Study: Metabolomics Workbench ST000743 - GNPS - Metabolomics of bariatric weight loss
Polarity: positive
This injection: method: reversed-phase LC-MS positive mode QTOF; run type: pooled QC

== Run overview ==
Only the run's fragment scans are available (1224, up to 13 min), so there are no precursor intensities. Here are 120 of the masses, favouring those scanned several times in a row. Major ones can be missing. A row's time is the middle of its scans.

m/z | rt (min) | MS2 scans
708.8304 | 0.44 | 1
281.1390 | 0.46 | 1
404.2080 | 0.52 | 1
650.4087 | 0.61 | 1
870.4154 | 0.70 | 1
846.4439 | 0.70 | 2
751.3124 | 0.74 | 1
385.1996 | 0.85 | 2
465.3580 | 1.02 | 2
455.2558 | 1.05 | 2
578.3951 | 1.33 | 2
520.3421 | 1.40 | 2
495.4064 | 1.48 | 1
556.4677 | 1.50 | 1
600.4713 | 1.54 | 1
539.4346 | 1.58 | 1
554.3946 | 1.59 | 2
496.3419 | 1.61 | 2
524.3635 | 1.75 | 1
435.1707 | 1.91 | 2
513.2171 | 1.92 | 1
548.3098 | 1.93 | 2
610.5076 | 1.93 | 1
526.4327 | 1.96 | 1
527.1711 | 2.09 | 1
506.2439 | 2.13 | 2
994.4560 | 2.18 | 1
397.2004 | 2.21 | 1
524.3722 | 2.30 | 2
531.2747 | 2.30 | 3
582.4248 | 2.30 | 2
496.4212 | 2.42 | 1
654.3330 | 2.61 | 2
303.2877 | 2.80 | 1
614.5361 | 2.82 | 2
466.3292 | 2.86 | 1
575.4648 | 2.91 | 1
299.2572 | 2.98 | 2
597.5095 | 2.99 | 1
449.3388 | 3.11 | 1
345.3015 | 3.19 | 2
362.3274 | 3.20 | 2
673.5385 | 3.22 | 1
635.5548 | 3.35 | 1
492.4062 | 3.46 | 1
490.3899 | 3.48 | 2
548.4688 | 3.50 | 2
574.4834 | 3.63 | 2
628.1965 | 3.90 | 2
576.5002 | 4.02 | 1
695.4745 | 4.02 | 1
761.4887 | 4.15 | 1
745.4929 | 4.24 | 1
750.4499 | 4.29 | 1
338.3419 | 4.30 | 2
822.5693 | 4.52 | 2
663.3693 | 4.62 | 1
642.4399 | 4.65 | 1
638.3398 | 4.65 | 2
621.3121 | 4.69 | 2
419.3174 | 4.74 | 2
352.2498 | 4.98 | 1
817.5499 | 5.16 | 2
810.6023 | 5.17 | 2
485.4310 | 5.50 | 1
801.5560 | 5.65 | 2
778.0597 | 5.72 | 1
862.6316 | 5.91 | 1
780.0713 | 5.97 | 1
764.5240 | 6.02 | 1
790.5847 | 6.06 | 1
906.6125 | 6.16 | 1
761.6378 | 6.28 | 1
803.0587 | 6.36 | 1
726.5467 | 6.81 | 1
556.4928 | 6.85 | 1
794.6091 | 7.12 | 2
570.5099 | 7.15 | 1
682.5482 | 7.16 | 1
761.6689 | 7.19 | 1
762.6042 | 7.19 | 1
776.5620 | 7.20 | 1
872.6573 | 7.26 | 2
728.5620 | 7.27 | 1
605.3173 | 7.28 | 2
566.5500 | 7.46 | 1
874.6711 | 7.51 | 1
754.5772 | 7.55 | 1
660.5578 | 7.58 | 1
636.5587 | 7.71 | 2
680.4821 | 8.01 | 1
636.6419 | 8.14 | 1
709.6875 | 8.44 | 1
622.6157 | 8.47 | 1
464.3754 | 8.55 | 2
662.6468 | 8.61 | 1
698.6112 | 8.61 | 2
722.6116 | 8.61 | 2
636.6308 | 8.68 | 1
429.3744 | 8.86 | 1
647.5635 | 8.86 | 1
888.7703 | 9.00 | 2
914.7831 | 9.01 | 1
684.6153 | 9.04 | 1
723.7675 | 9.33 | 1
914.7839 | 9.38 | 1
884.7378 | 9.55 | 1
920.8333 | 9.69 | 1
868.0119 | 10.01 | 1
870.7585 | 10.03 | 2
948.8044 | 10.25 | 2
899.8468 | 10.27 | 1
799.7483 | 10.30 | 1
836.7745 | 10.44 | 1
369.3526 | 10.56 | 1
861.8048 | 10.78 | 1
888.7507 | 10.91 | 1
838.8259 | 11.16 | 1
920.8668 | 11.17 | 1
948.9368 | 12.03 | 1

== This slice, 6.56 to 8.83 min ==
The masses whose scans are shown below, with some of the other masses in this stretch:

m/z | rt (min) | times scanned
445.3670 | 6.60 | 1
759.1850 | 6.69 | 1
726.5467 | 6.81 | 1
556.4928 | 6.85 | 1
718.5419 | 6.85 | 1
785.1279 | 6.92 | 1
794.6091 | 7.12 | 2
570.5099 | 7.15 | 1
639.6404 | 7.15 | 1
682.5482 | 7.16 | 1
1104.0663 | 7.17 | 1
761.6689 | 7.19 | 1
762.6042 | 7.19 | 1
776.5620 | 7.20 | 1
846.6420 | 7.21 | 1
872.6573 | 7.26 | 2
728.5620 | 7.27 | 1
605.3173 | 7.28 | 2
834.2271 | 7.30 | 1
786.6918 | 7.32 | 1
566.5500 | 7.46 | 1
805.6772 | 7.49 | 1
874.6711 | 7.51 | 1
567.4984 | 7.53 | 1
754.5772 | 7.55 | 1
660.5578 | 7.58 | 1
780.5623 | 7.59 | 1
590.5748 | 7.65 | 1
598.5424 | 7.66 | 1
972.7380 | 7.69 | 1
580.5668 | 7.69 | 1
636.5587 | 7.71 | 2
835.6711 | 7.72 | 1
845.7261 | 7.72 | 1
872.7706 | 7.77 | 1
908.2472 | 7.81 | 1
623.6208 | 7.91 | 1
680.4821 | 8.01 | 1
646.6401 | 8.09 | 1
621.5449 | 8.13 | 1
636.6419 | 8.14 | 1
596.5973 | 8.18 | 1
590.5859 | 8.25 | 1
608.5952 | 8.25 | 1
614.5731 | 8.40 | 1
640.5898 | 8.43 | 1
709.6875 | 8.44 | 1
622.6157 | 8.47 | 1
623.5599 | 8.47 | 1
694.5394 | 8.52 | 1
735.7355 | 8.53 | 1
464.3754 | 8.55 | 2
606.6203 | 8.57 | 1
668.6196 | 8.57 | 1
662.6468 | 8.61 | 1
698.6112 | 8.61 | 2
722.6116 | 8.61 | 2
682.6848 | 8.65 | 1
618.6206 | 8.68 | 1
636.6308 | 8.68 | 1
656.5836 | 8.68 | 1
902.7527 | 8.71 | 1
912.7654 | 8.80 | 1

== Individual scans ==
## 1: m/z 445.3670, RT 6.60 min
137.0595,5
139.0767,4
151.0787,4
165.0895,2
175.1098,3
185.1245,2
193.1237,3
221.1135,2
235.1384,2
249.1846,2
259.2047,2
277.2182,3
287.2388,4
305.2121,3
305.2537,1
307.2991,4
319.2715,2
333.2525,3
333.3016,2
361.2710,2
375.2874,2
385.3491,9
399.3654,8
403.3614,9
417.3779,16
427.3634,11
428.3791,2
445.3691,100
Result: Unassigned.

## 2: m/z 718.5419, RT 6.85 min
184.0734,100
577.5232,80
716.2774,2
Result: The ion is C39H77NO8P+. Likely class: Glycerophospholipids. This scan alone may not settle the call.
Peaks: 184.0734 C5H15NO4P+

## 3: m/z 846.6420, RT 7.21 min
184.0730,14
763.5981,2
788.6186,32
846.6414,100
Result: Tentative composition C50H89NO7P+. This scan alone may not settle the call.

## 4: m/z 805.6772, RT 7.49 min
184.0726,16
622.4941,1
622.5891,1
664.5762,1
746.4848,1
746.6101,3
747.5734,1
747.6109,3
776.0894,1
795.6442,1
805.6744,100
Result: Tentative composition C45H94N2O7P+.
Peaks: 184.0726 C5H15NO4P+ | 805.6744 precursor

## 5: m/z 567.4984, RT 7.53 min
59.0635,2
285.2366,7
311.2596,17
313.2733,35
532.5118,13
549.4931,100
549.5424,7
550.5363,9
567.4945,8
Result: The ion is C35H67O5+.

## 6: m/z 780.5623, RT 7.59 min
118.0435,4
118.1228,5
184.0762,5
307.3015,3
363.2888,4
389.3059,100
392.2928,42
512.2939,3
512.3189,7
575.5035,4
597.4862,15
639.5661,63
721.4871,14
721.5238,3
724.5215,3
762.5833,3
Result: C44H79NO8P+; most likely C44H78NO8P as [M+H]+. No structure assigned.
Peaks: 118.1228 C6H16NO+ | 184.0762 C12H10NO+ | 389.3059 C25H41O3+

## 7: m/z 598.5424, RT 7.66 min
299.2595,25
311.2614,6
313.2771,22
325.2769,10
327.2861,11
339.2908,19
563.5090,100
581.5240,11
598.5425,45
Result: The ion is C36H72NO5+.

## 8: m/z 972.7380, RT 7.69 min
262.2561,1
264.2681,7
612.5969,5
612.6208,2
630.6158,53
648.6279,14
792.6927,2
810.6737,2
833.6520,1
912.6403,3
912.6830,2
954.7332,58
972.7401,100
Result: The ion is C54H102NO13+. Likely class: Sphingolipids.
Peaks: 264.2681 C18H34N+ | 630.6158 C42H80NO2+ | 648.6279 C42H82NO3+ | 972.7401 precursor

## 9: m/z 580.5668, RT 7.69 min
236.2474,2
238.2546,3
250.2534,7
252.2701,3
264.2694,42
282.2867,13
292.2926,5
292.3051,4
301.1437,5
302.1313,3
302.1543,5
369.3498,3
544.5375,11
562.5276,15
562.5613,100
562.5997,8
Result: Tentative composition C37H74NO3+. This scan alone may not settle the call.

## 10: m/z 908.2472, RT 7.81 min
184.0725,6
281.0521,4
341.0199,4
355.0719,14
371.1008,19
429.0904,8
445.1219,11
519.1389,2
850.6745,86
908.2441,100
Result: Reads as siloxane background ion. This scan alone may not settle the call.

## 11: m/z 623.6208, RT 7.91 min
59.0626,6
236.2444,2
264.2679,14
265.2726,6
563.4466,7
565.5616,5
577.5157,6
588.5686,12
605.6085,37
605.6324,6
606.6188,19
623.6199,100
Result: Losses from the precursor: H2O to 605.6085. Candidate ion formulas, none certain: C38H79N4O2+, score 0.09.

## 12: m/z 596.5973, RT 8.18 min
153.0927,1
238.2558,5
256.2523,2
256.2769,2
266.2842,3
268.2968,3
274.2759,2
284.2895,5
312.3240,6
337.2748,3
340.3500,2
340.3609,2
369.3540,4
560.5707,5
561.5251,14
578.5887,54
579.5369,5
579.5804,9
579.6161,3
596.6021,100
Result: Candidate ion formulas, none certain: C38H78NO3+, score 0.84. Top candidate: [M+H]+ of C38H77NO3. Under C38H78NO3+: assigned product ions: 578.5887 C38H76NO2+, 312.3240 C20H42NO+, 266.2842 C18H36N+. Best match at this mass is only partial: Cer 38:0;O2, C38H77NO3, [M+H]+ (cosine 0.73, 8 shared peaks).

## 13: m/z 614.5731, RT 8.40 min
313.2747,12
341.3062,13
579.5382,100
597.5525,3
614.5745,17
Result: The ion is C37H76NO5+. This scan alone may not settle the call.

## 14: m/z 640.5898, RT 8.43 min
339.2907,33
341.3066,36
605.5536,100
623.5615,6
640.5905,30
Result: DG 18:0_18:1, C39H74O5, [M+NH4]+; diacylglycerol by its class-specific fragments.
Peaks: 339.2907 C21H39O3+ | 341.3066 C21H41O3+ | 605.5536 C39H73O4+ (loss of H2O + NH3) | 623.5615 C39H75O5+ (loss of NH3) | 640.5905 precursor

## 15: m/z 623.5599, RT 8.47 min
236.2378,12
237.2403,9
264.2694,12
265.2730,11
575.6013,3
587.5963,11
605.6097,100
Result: Elutes with scan 14, and the two masses fit one molecule, C39H74O5, as [M+NH4]+ there and [M+H]+ here. That would make the ion C39H75O5+.

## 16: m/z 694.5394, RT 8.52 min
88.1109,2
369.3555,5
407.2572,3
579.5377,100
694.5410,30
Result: Tentative composition C37H77NO8P+. This ion alone may not settle the call.

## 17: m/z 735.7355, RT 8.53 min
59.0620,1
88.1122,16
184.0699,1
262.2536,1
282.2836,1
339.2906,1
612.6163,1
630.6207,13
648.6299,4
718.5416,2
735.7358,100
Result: Small ions: 88.1122 C5H14N+. Candidate ion formulas, none certain: C47H95N2O3+, score 0.12.

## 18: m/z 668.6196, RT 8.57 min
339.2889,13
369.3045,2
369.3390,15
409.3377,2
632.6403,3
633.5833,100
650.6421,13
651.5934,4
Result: Candidate ion formulas, none certain: C41H82NO5+, score 0.89. Top candidate: [M+NH4]+ of C41H78O5. Under C41H82NO5+: assigned ions: 651.5934 C41H79O5+, 633.5833 C41H77O4+, 339.2889 C21H39O3+.

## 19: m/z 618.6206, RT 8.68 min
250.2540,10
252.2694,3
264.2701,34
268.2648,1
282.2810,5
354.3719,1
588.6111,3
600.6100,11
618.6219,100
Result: The ion is C41H80NO2+.

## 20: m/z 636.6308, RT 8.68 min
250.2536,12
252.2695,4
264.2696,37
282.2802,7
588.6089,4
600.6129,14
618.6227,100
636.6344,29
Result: Lipid: Cer 41:1;O2 (C41H81NO3, [M+H]+).
Peaks: 250.2536 C17H32N+ | 264.2696 C18H34N+ | 282.2802 C18H36NO+ | 636.6344 precursor

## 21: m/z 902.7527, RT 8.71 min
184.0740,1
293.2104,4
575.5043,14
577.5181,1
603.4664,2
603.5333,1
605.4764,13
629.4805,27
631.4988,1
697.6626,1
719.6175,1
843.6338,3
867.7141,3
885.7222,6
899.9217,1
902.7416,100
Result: Tentative composition C55H100NO8+.
Peaks: 293.2104 C18H29O3+ | 575.5043 C37H67O4+ | 605.4764 C37H65O6+ | 629.4805 C39H65O6+ | 885.7222 C55H97O8+ (loss of NH3) | 902.7416 precursor

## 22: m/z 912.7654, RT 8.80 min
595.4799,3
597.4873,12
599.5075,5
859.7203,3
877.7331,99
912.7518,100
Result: No confident match or formula.

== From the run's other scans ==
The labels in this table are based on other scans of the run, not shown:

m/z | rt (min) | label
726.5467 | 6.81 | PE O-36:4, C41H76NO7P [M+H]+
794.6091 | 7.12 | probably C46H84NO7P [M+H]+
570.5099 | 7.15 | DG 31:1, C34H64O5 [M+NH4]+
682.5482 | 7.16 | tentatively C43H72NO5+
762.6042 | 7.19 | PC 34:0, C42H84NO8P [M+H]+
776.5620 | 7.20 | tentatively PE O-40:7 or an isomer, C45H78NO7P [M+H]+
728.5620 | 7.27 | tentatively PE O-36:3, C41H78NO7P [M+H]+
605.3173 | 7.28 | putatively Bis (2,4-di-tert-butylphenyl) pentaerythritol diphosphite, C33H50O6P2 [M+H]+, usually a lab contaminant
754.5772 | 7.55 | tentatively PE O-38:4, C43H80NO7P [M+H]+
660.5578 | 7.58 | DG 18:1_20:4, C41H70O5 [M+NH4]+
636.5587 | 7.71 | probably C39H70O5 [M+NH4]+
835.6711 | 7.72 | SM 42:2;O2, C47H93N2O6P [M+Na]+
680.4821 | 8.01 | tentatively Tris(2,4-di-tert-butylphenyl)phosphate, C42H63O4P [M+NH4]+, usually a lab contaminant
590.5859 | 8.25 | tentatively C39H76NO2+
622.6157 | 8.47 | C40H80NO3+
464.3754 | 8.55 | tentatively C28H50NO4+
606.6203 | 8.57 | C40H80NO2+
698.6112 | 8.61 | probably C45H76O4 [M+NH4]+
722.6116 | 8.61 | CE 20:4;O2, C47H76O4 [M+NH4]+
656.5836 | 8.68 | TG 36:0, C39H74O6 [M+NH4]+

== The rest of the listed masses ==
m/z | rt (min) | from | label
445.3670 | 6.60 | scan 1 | unassigned
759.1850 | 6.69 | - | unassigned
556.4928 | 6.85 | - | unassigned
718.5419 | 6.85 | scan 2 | probably C39H77NO8P+
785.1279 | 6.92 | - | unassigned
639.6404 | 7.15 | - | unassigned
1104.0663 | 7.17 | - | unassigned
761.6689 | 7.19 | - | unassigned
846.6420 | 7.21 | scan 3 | tentatively C50H89NO7P+
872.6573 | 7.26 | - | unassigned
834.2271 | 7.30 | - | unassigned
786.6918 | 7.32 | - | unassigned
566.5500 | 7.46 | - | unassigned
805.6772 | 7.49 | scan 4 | tentatively C45H94N2O7P+
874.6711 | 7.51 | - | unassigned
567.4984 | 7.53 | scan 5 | probably C35H67O5+
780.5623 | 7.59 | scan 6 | probably C44H78NO8P [M+H]+
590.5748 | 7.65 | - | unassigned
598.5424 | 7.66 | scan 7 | probably C36H72NO5+
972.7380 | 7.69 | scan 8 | C54H102NO13+
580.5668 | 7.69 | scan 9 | tentatively C37H74NO3+
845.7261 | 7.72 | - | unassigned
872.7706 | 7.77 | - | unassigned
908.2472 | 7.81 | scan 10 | probably a siloxane background ion
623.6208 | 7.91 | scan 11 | unassigned
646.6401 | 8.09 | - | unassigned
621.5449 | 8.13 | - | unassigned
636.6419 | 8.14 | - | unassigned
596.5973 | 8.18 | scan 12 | unassigned
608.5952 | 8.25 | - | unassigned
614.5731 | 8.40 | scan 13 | probably C37H76NO5+
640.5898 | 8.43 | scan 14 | DG 18:0_18:1, C39H74O5 [M+NH4]+
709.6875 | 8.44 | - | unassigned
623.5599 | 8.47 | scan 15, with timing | probably [M+H]+ of the molecule that gives 640.5898 (DG 18:0_18:1)
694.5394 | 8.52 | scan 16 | tentatively C37H77NO8P+
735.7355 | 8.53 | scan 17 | unassigned
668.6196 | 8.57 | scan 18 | unassigned
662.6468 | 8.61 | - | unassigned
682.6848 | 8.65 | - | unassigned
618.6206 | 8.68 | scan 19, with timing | probably [M+H-H2O]+ of the molecule that gives 636.6308 (Cer 41:1;O2)
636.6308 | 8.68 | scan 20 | Cer 41:1;O2, C41H81NO3 [M+H]+
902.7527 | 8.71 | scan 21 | tentatively C55H100NO8+
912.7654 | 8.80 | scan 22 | unassigned

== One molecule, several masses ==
- At 8.43 min, 2 masses probably come from one molecule, DG 18:0_18:1 (C39H74O5): 640.5898 [M+NH4]+ and 623.5599 [M+H]+.
- At 8.68 min, 2 masses probably come from one molecule, Cer 41:1;O2 (C41H81NO3): 636.6308 [M+H]+ and 618.6206 [M+H-H2O]+.